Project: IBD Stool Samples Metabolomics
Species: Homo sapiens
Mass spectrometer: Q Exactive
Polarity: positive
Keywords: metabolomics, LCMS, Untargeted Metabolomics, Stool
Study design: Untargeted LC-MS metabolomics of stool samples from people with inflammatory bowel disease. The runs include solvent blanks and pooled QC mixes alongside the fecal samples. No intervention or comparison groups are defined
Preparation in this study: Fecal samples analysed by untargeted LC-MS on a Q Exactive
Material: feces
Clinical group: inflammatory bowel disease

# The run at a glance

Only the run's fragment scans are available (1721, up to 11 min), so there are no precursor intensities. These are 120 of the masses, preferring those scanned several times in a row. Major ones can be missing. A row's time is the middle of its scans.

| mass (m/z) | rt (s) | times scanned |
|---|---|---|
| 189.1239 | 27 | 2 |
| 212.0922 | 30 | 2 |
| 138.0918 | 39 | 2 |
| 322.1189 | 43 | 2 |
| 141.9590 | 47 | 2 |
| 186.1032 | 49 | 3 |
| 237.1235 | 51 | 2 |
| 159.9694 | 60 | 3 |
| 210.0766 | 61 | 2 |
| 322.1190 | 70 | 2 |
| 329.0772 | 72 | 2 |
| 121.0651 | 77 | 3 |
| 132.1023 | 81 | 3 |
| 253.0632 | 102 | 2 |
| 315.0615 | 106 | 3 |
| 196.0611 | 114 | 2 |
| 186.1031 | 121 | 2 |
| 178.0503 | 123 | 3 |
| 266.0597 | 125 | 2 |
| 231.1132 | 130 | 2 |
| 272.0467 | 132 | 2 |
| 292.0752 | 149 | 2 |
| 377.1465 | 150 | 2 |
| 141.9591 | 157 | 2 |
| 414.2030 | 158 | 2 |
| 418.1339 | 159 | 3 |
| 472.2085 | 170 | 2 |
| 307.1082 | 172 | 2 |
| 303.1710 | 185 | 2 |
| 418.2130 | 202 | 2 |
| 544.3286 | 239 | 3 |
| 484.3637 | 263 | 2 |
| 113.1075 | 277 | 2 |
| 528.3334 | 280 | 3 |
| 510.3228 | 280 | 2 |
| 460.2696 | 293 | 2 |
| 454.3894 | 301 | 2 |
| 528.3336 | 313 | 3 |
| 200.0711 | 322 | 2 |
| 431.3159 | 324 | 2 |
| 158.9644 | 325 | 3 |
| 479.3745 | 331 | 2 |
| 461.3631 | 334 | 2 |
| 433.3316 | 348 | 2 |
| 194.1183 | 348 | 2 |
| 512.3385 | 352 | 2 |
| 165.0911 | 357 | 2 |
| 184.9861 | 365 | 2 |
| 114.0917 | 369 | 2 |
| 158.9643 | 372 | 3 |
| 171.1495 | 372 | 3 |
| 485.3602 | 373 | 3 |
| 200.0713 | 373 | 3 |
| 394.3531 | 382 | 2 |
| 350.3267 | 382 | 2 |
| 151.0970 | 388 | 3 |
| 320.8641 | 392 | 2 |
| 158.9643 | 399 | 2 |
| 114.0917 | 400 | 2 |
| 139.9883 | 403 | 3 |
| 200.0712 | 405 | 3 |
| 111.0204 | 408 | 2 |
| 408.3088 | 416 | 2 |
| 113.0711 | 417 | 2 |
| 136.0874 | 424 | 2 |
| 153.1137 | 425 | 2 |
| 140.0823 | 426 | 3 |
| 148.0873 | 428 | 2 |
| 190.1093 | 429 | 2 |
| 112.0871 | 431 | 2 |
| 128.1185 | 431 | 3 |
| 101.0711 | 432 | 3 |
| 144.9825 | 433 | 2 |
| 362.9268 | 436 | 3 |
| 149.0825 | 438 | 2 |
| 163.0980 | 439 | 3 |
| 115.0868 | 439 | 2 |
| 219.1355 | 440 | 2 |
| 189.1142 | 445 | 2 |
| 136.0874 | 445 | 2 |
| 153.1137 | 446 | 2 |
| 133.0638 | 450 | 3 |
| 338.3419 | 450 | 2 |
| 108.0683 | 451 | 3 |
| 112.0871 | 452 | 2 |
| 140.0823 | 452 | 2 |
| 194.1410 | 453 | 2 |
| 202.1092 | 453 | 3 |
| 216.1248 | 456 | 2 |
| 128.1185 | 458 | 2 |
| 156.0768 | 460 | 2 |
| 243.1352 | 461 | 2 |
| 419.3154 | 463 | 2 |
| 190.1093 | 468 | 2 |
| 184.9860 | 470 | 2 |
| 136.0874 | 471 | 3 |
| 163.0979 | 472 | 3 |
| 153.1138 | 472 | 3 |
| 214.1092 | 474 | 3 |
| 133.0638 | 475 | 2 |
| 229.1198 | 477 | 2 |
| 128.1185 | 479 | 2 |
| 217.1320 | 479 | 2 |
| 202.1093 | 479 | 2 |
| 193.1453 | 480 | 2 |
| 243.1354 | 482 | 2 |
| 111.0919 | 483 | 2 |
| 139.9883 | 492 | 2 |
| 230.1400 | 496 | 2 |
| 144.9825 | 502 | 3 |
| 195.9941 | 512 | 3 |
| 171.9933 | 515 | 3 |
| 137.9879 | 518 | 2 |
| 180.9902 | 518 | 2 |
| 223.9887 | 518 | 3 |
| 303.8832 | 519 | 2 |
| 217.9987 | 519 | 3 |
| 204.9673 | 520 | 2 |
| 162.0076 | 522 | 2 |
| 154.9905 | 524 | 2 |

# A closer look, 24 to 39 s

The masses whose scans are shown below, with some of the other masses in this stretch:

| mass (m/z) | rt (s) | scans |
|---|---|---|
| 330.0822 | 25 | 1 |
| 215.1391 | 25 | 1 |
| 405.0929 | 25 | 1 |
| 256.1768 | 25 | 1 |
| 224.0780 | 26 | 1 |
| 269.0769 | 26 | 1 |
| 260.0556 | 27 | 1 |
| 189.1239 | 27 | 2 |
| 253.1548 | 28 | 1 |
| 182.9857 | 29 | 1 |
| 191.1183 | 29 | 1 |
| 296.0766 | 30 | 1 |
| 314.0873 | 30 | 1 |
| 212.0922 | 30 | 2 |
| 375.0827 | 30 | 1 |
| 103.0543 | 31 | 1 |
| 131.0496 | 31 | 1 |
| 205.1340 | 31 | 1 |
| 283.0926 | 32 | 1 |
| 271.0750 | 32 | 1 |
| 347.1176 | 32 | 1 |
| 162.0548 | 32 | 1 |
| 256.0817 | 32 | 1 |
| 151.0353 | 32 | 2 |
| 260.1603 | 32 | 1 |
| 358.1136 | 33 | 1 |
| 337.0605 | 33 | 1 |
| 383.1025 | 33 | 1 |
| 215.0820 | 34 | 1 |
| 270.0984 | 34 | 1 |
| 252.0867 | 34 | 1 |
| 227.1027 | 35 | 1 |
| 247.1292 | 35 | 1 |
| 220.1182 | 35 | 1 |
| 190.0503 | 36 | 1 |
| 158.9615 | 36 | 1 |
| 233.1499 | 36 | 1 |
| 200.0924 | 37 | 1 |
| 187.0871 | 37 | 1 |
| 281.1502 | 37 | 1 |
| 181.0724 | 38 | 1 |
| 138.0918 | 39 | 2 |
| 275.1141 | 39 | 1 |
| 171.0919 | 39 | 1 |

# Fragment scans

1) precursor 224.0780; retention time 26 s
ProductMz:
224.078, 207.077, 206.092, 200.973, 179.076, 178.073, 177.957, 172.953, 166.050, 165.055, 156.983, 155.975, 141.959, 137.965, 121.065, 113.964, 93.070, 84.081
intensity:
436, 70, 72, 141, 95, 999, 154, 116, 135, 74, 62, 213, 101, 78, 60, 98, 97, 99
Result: Tentative composition C8H10N5O3+. Another ion of the same compound would help confirm this. Estimated probability 0.73.
Assigned peaks:
  224.078 C8H10N5O3+ precursor
  178.073 C7H8N5O+
  84.081 C5H10N+

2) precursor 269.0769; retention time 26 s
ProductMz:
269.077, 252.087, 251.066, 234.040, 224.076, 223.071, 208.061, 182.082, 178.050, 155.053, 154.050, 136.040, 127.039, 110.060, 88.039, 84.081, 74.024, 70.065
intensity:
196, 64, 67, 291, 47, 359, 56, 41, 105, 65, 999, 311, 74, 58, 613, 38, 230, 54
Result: Likely formula C11H12N2O6 ([M+H]+, ion C11H13N2O6+). Estimated probability 0.99. Class: Carboxylic acids and derivatives.
Chance of each structure for C11H12N2O6 [M+H]+:
  3-[(2-amino-3-carboxypropanoyl)amino]-4-hydroxybenzoic acid, NC(CC(=O)O)C(=O)Nc1cc(C(=O)O)ccc1O 8%
  NC(CC(=O)O)C(=O)Nc1ccc(O)c(C(=O)O)c1 4%
  NC(CC(=O)Nc1ccc(O)c(C(=O)O)c1)C(=O)O (in silico) 3%
  something else 85%
Assigned peaks:
  269.077 C11H13N2O6+ precursor
  251.066 C11H11N2O5+
  234.040 C11H8NO5+
  223.071 C10H11N2O4+
  208.061 C10H10NO4+
  182.082 C9H12NO3+
  178.050 C9H8NO3+
  154.050 C7H8NO3+
  136.040 C7H6NO2+
  127.039 C6H7O3+
  110.060 C6H8NO+
  88.039 C3H6NO2+
  74.024 C2H4NO2+
  70.065 C4H8N+

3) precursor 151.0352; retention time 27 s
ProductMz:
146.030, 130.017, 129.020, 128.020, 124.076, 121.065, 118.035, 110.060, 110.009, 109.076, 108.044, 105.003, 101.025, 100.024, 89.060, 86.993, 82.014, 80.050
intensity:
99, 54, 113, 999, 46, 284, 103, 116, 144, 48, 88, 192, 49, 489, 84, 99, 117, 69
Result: Likely magnesium adduct ion: MgC5H7N2O2+. Estimated probability 0.79.

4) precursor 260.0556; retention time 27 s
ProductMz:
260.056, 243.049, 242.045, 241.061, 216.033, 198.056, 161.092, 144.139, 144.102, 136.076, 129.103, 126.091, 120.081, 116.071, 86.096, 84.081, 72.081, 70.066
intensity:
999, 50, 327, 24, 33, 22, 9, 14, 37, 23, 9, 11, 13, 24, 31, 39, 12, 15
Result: Likely formula C13H9NO5 ([M+H]+, ion C13H10NO5+). Estimated probability 0.85.
Assigned peaks:
  260.056 C13H10NO5+ precursor
  242.045 C13H8NO4+
  198.056 C12H8NO2+

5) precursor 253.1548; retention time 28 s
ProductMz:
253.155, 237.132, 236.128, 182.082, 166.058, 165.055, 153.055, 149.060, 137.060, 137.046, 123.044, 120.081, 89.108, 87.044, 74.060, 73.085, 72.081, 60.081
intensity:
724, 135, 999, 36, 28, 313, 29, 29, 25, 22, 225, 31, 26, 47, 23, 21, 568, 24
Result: Likely N-(4-aminobutyl)-3-(3,4-dihydroxyphenyl)propanimidic acid, NCCCCNC(=O)CCc1ccc(O)c(O)c1 (C13H20N2O3, [M+H]+). Estimated probability 0.74. Class: Phenols.
Chance of each structure for C13H20N2O3 [M+H]+:
  N-(4-aminobutyl)-3-(3,4-dihydroxyphenyl)propanimidic acid, NCCCCNC(=O)CCc1ccc(O)c(O)c1 74%
  something else 26%
Assigned peaks:
  253.155 C13H21N2O3+ precursor
  236.128 C13H18NO3+
  165.055 C9H9O3+ (*C(=O)CCc1ccc(O)c(O)c1)
  123.044 C7H7O2+ (*Cc1ccc(O)c(O)c1)
  87.044 C4H7O2+
  72.081 C4H10N+ (*CCCCN)

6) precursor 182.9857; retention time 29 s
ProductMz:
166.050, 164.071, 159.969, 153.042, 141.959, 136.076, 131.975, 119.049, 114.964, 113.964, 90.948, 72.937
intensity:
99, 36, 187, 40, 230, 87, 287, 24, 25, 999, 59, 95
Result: Reads as inorganic or metal-containing ion. Estimated probability 0.80.

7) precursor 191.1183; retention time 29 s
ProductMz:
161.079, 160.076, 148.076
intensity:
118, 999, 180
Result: Likely N-Methylserotonin, CNCCc1c[nH]c2ccc(O)cc12 (C11H14N2O, [M+H]+). Estimated probability 0.78. Class: Indoles and derivatives.
Chance of each structure for C11H14N2O [M+H]+:
  N-Methylserotonin, CNCCc1c[nH]c2ccc(O)cc12 78%
  something else 22%
Assigned peaks:
  160.076 C10H10NO+
  148.076 C9H10NO+

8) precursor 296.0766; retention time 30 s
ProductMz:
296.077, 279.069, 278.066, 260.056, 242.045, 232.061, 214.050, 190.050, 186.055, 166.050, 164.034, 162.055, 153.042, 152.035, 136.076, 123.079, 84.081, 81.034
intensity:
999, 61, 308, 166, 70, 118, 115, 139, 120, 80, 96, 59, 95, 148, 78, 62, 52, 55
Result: Composition C13H14NO7+; not identified further. Estimated probability 0.98.
Assigned peaks:
  296.077 C13H14NO7+ precursor
  278.066 C13H12NO6+
  260.056 C13H10NO5+
  242.045 C13H8NO4+
  232.061 C12H10NO4+
  214.050 C12H8NO3+
  190.050 C10H8NO3+
  186.055 C11H8NO2+
  166.050 C8H8NO3+
  164.034 C8H6NO3+
  162.055 C9H8NO2+
  153.042 C7H7NO3+•
  152.035 C7H6NO3+
  136.076 C8H10NO+
  84.081 C5H10N+
  81.034 C5H5O+

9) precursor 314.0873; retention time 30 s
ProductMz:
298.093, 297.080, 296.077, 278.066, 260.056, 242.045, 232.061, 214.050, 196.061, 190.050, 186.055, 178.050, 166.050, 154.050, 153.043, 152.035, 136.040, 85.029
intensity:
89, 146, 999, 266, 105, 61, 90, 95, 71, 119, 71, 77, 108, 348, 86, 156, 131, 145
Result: Composition C13H16NO8+; not identified further. Estimated probability 1.00. Class: Benzene and substituted derivatives.
Assigned peaks:
  296.077 C13H14NO7+
  278.066 C13H12NO6+
  260.056 C13H10NO5+
  242.045 C13H8NO4+
  232.061 C12H10NO4+
  214.050 C12H8NO3+
  196.061 C9H10NO4+
  190.050 C10H8NO3+
  186.055 C11H8NO2+
  178.050 C9H8NO3+
  166.050 C8H8NO3+
  154.050 C7H8NO3+
  152.035 C7H6NO3+
  136.040 C7H6NO2+
  85.029 C4H5O2+

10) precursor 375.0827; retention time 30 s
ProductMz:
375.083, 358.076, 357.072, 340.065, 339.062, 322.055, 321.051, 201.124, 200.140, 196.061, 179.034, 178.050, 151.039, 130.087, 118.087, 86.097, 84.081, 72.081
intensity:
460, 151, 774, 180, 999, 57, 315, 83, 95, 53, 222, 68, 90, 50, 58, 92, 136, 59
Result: Likely formula C17H14N2O8 ([M+H]+, ion C17H15N2O8+). This scan alone may not settle the call. Estimated probability 0.87.
Chance of each structure for C17H14N2O8 [M+H]+:
  Nc1c(C(=O)O)cc(Cc2cc(C(=O)O)c(N)c(C(=O)O)c2)cc1C(=O)O 32%
  Nc1cc(C(=O)O)c(Cc2cc(C(=O)O)c(N)cc2C(=O)O)cc1C(=O)O 10%
  something else 58%
Assigned peaks:
  375.083 C17H15N2O8+ precursor
  357.072 C17H13N2O7+
  339.062 C17H11N2O6+
  321.051 C17H9N2O5+
  196.061 C9H10NO4+
  179.034 C9H7O4+
  178.050 C9H8NO3+
  151.039 C8H7O3+

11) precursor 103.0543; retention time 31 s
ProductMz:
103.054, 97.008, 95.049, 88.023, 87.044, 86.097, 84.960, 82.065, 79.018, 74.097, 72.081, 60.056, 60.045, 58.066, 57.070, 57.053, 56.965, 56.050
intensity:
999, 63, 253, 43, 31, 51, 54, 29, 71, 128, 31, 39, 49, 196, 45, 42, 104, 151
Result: Unassigned.

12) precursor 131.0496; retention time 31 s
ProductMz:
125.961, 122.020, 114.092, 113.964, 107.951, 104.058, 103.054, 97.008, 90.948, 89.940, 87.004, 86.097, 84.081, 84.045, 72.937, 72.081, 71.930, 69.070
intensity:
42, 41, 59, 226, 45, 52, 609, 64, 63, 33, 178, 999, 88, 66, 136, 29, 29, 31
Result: Neutral losses: CO to 103.054. Fragments with one fitting formula: 103.054 C8H7+, 84.081 C5H10N+.

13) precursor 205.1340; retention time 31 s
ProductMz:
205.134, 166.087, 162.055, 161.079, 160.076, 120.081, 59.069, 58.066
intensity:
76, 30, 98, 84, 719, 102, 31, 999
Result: [M+H]+ of C12H16N2O; a weak lead is Bufotenine, CN(C)CCc1c[nH]c2ccc(O)cc12 or something close to it. Estimated probability 0.66. Class: Indoles and derivatives.
Chance of each structure for C12H16N2O [M+H]+:
  Bufotenine, CN(C)CCc1c[nH]c2ccc(O)cc12 18%
  2-[2-(dimethylamino)ethyl]-1H-indol-4-ol, CN(C)CCc1cc2c(O)cccc2[nH]1 4%
  Psilocin, CN(C)CCc1c[nH]c2cccc(O)c12 4%
  something else 74%
Assigned peaks:
  205.134 C12H17N2O+ precursor
  160.076 C10H10NO+
  120.081 C8H10N+
  58.066 C3H8N+

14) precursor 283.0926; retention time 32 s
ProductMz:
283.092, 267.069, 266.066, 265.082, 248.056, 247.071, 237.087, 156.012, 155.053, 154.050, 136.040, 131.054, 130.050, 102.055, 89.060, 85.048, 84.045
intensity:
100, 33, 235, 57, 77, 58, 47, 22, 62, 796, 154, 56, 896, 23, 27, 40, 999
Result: Likely formula C12H14N2O6 ([M+H]+, ion C12H15N2O6+). Estimated probability 1.00. Class: Carboxylic acids and derivatives.
Chance of each structure for C12H14N2O6 [M+H]+:
  NC(CCC(=O)Nc1ccc(O)c(C(=O)O)c1)C(=O)O 6%
  NC(CCC(=O)Nc1cc(C(=O)O)ccc1O)C(=O)O (in silico) 4%
  something else 90%
Assigned peaks:
  283.092 C12H15N2O6+ precursor
  266.066 C12H12NO6+
  265.082 C12H13N2O5+
  248.056 C12H10NO5+
  247.071 C12H11N2O4+
  237.087 C11H13N2O4+
  154.050 C7H8NO3+
  136.040 C7H6NO2+
  130.050 C5H8NO3+
  84.045 C4H6NO+

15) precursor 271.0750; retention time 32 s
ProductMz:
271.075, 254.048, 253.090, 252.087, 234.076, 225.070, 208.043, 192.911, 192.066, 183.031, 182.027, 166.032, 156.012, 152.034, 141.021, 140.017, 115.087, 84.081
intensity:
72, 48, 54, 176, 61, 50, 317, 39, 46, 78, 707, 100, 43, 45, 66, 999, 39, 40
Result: Likely 3-(Cystein-S-yl)paracetamol, CC(=O)Nc1ccc(O)c(SCC(N)C(=O)O)c1 (C11H14N2O4S, [M+H]+). Estimated probability 0.74. Class: Carboxylic acids and derivatives.
Chance of each structure for C11H14N2O4S [M+H]+:
  3-(Cystein-S-yl)paracetamol, CC(=O)Nc1ccc(O)c(SCC(N)C(=O)O)c1 74%
  something else 26%
Assigned peaks:
  271.075 C11H15N2O4S+ precursor
  254.048 C11H12NO4S+
  225.070 C10H13N2O2S+
  208.043 C10H10NO2S+
  192.066 C10H10NO3+
  182.027 C8H8NO2S+ (*Sc1cc(NC(C)=O)ccc1O)
  166.032 C8H8NOS+
  156.012 C6H6NO2S+
  152.034 C7H6NO3+
  140.017 C6H6NOS+
  84.081 C5H10N+

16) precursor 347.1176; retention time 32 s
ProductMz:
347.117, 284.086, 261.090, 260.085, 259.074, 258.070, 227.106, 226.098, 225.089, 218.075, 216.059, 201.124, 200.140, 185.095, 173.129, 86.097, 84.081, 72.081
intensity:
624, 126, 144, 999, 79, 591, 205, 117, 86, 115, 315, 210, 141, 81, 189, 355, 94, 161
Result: Neutral losses: C5H7NO3 to 218.075. Candidate ion formulas, none certain: C16H19N4O3S+, score 0.81. The first would be C16H18N4O3S as [M+H]+. If C16H19N4O3S+: peaks explained: 284.086 C15H14N3OS+, 260.085 C13H14N3OS+, 258.070 C13H12N3OS+, 226.098 C13H12N3O+, 218.075 C11H12N3S+, 216.059 C11H10N3S+, 86.097 C5H12N+, 84.081 C5H10N+, 72.081 C4H10N+.

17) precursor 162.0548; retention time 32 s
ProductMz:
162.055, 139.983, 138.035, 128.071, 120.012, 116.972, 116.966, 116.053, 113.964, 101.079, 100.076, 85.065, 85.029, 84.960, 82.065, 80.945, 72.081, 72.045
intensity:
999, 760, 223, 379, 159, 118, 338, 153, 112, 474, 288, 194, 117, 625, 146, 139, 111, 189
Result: Tentative composition C9H8NO2+. This scan alone may not settle the call. Much of the strong signal is not assigned to this ion.

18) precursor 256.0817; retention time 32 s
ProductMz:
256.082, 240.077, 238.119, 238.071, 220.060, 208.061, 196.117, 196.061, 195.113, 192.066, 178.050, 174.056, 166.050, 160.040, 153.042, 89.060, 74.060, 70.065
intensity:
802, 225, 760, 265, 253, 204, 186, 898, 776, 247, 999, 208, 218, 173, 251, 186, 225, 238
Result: Likely formula C11H13NO6 ([M+H]+, ion C11H14NO6+). Estimated probability 0.93.
Assigned peaks:
  256.082 C11H14NO6+ precursor
  238.071 C11H12NO5+
  220.060 C11H10NO4+
  208.061 C10H10NO4+
  196.061 C9H10NO4+
  192.066 C10H10NO3+
  178.050 C9H8NO3+
  174.056 C10H8NO2+
  166.050 C8H8NO3+
  160.040 C9H6NO2+
  153.042 C7H7NO3+•
  89.060 C4H9O2+
  74.060 C3H8NO+
  70.065 C4H8N+

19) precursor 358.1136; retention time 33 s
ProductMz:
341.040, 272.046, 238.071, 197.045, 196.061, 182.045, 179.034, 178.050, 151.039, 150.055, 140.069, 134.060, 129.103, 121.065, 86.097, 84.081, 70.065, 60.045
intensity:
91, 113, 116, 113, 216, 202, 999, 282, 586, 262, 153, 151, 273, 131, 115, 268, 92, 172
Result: Composition C15H20NO9+; not identified further. Estimated probability 0.96.
Assigned peaks:
  238.071 C11H12NO5+
  197.045 C9H9O5+
  196.061 C9H10NO4+
  182.045 C8H8NO4+
  179.034 C9H7O4+
  178.050 C9H8NO3+
  151.039 C8H7O3+
  150.055 C8H8NO2+
  134.060 C8H8NO+
  121.065 C8H9O+
  86.097 C5H12N+
  84.081 C5H10N+
  70.065 C4H8N+
  60.045 C2H6NO+

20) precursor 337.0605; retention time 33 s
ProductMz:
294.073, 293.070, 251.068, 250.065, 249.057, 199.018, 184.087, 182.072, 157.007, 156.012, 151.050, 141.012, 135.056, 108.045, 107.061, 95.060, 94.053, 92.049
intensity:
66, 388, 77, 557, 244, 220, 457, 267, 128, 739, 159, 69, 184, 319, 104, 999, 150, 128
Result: Likely formula C13H12N4O5S ([M+H]+, ion C13H13N4O5S+). Estimated probability 0.89.
Assigned peaks:
  293.070 C12H13N4O3S+
  250.065 C11H12N3O2S+
  249.057 C11H11N3O2S+•
  199.018 C7H7N2O3S+
  184.087 C11H10N3+
  182.072 C11H8N3+
  157.007 C5H5N2O2S+
  156.012 C6H6NO2S+
  151.050 C7H7N2O2+
  141.012 C5H5N2OS+
  135.056 C7H7N2O+
  108.045 C6H6NO+
  107.061 C6H7N2+
  95.060 C5H7N2+
  94.053 C5H6N2+•
  92.049 C6H6N+

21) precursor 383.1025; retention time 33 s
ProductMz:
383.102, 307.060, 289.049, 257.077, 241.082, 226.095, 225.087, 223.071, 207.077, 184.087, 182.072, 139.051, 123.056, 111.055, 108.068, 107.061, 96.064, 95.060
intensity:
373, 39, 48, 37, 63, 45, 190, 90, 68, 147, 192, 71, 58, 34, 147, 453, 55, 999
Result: Tentative composition C15H19N4O6S+. Estimated probability 0.52.
Assigned peaks:
  383.102 C15H19N4O6S+ precursor
  289.049 C10H13N2O6S+
  241.082 C10H13N2O5+
  225.087 C10H13N2O4+
  223.071 C10H11N2O4+
  207.077 C10H11N2O3+
  184.087 C11H10N3+
  182.072 C11H8N3+
  139.051 C6H7N2O2+
  123.056 C6H7N2O+
  108.068 C6H8N2+•
  107.061 C6H7N2+
  95.060 C5H7N2+

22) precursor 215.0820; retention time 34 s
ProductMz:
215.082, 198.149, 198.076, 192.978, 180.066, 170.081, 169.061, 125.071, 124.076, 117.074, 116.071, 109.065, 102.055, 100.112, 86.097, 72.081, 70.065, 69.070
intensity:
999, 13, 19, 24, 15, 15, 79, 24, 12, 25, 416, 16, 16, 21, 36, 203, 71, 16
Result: Tentative composition C12H11N2O2+.

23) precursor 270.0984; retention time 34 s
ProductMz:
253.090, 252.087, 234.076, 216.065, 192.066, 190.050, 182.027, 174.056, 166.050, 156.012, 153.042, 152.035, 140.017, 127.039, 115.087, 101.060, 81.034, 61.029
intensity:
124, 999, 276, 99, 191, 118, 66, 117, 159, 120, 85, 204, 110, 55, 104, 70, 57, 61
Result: Likely formula C12H15NO6 ([M+H]+, ion C12H16NO6+). Estimated probability 0.96.
Assigned peaks:
  252.087 C12H14NO5+
  234.076 C12H12NO4+
  216.065 C12H10NO3+
  192.066 C10H10NO3+
  190.050 C10H8NO3+
  174.056 C10H8NO2+
  166.050 C8H8NO3+
  152.035 C7H6NO3+
  127.039 C6H7O3+
  101.060 C5H9O2+
  81.034 C5H5O+
  61.029 C2H5O2+

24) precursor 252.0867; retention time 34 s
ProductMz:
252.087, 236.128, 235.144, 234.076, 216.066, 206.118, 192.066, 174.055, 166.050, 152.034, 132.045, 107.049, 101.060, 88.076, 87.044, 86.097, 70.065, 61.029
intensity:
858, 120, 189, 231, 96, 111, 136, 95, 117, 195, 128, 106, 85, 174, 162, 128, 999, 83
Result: Composition C12H14NO5+; not identified further. Estimated probability 0.97.
Assigned peaks:
  252.087 C12H14NO5+ precursor
  234.076 C12H12NO4+
  216.066 C12H10NO3+
  192.066 C10H10NO3+
  174.055 C10H8NO2+
  166.050 C8H8NO3+
  152.034 C7H6NO3+
  132.045 C8H6NO+
  107.049 C7H7O+
  101.060 C5H9O2+
  88.076 C4H10NO+
  87.044 C4H7O2+
  70.065 C4H8N+
  61.029 C2H5O2+

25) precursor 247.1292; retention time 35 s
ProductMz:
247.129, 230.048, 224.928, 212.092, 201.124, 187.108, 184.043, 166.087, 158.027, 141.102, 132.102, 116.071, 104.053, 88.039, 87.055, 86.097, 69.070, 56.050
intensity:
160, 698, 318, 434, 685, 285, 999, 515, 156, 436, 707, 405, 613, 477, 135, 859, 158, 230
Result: Likely formula C10H18N2O5 ([M+H]+, ion C10H19N2O5+). Estimated probability 0.99. Class: Carboxylic acids and derivatives.
Chance of each structure for C10H18N2O5 [M+H]+:
  Asp-Ile, CCC(C)C(NC(=O)C(N)CC(=O)O)C(=O)O 17%
  aspartylleucine, CC(C)CC(NC(=O)C(N)CC(=O)O)C(=O)O 7%
  something else 76%
Assigned peaks:
  247.129 C10H19N2O5+ precursor
  212.092 C10H14NO4+
  201.124 C9H17N2O3+
  187.108 C8H15N2O3+
  166.087 C9H12NO2+
  141.102 C7H13N2O+
  132.102 C6H14NO2+
  116.071 C5H10NO2+
  88.039 C3H6NO2+
  87.055 C3H7N2O+
  86.097 C5H12N+
  69.070 C5H9+
  56.050 C3H6N+

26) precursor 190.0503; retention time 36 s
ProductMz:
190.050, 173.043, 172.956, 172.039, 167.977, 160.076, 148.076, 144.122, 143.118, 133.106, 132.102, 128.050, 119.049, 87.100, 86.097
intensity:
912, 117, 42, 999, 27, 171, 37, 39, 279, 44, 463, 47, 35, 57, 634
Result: Tentative composition C10H8NO3+.

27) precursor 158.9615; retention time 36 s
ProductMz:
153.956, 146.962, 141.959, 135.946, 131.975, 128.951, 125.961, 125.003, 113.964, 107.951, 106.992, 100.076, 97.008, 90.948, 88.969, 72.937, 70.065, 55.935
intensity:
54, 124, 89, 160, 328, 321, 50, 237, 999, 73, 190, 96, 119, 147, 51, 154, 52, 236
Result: Reads as salt cluster ion. Estimated probability 0.80.

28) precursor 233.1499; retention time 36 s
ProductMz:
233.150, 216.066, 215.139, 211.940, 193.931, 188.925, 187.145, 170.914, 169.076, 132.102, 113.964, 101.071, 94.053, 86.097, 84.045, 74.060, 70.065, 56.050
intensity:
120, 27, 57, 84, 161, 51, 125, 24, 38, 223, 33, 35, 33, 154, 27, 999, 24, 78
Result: Likely formula C10H20N2O4 ([M+H]+, ion C10H21N2O4+). Estimated probability 0.96. Class: Carboxylic acids and derivatives.
Assigned peaks:
  233.150 C10H21N2O4+ precursor
  215.139 C10H19N2O3+
  187.145 C9H19N2O2+
  132.102 C6H14NO2+
  86.097 C5H12N+
  74.060 C3H8NO+
  56.050 C3H6N+

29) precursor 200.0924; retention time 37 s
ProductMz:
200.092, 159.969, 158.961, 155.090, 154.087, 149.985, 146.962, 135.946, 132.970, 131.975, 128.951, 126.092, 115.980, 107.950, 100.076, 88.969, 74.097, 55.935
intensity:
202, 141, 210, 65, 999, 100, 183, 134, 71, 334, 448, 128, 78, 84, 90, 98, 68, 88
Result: Composition C9H14NO4+; not identified further. This scan alone may not settle the call. Much of the strong signal is not assigned to this ion.

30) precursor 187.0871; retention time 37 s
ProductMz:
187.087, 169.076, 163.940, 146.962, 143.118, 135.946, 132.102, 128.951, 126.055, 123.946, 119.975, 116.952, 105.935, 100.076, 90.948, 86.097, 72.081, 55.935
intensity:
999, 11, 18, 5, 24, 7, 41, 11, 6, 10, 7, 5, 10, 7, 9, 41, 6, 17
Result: Neutral losses: H2O to 169.076.

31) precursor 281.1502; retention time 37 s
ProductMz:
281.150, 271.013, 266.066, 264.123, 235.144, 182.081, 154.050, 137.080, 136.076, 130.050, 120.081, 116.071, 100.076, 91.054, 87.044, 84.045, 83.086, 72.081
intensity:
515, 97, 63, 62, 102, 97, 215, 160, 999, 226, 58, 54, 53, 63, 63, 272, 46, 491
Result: [M+H]+ of C14H20N2O4; a weak lead is Val-Tyr, CC(C)C(N)C(=O)NC(Cc1ccc(O)cc1)C(=O)O or something close to it. Estimated probability 0.64. Class: Carboxylic acids and derivatives.
Chance of each structure for C14H20N2O4 [M+H]+:
  Val-Tyr, CC(C)C(N)C(=O)NC(Cc1ccc(O)cc1)C(=O)O 21%
  Tyrosyl-Valine, CC(C)C(NC(=O)C(N)Cc1ccc(O)cc1)C(=O)O 5%
  something else 74%
Assigned peaks:
  281.150 C14H21N2O4+ precursor
  264.123 C14H18NO4+
  235.144 C13H19N2O2+
  182.081 C9H12NO3+
  154.050 C7H8NO3+
  136.076 C8H10NO+
  130.050 C5H8NO3+
  120.081 C8H10N+
  116.071 C5H10NO2+
  100.076 C5H10NO+
  91.054 C7H7+
  87.044 C4H7O2+
  84.045 C4H6NO+
  83.086 C6H11+
  72.081 C4H10N+

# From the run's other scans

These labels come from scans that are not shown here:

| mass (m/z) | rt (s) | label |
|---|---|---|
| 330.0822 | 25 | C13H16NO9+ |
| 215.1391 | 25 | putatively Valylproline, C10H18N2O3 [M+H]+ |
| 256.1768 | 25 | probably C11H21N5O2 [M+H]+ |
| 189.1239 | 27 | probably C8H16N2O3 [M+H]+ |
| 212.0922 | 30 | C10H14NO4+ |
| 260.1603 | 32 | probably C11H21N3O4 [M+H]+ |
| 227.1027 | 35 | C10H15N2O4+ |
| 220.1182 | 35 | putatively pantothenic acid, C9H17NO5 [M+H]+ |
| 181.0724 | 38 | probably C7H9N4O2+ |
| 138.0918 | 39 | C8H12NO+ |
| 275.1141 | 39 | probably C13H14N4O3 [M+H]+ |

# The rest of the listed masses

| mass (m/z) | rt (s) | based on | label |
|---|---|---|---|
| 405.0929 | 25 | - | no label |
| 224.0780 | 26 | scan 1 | tentatively C8H10N5O3+ |
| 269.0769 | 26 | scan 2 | probably C11H12N2O6 [M+H]+ |
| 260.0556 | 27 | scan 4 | probably C13H9NO5 [M+H]+ |
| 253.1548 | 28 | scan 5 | likely N-(4-aminobutyl)-3-(3,4-dihydroxyphenyl)propanimidic acid, C13H20N2O3 [M+H]+ |
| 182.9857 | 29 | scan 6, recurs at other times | probably an inorganic or metal-containing ion (perhaps background, or a peak's tail) |
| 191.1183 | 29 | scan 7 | likely N-Methylserotonin, C11H14N2O [M+H]+ |
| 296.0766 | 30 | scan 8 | C13H14NO7+ |
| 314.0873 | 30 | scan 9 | C13H16NO8+ |
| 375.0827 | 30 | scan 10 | probably C17H14N2O8 [M+H]+ |
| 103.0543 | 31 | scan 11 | no label |
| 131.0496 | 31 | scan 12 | no label |
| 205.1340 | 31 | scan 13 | tentatively Bufotenine or an isomer, C12H16N2O [M+H]+ |
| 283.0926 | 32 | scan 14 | probably C12H14N2O6 [M+H]+ |
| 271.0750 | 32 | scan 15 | likely 3-(Cystein-S-yl)paracetamol, C11H14N2O4S [M+H]+ |
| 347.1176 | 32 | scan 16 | no label |
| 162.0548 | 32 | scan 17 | tentatively C9H8NO2+ (the spectrum may be mixed) |
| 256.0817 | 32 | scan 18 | probably C11H13NO6 [M+H]+ |
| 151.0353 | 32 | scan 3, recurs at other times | probably a magnesium adduct ion (perhaps background, or a peak's tail) |
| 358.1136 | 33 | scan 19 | C15H20NO9+ |
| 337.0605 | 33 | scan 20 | probably C13H12N4O5S [M+H]+ |
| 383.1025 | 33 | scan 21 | tentatively C15H19N4O6S+ |
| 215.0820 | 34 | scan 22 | tentatively C12H11N2O2+ |
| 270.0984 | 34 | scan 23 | probably C12H15NO6 [M+H]+ |
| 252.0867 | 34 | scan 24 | C12H14NO5+ |
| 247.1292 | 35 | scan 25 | probably C10H18N2O5 [M+H]+ |
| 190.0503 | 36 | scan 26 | tentatively C10H8NO3+ |
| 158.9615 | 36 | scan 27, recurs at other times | probably a salt cluster ion (perhaps background, or a peak's tail) |
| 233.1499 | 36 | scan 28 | probably C10H20N2O4 [M+H]+ |
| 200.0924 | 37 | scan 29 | probably C9H14NO4+ (the spectrum may be mixed) |
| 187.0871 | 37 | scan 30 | no label |
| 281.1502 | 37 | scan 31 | tentatively Val-Tyr or an isomer, C14H20N2O4 [M+H]+ |
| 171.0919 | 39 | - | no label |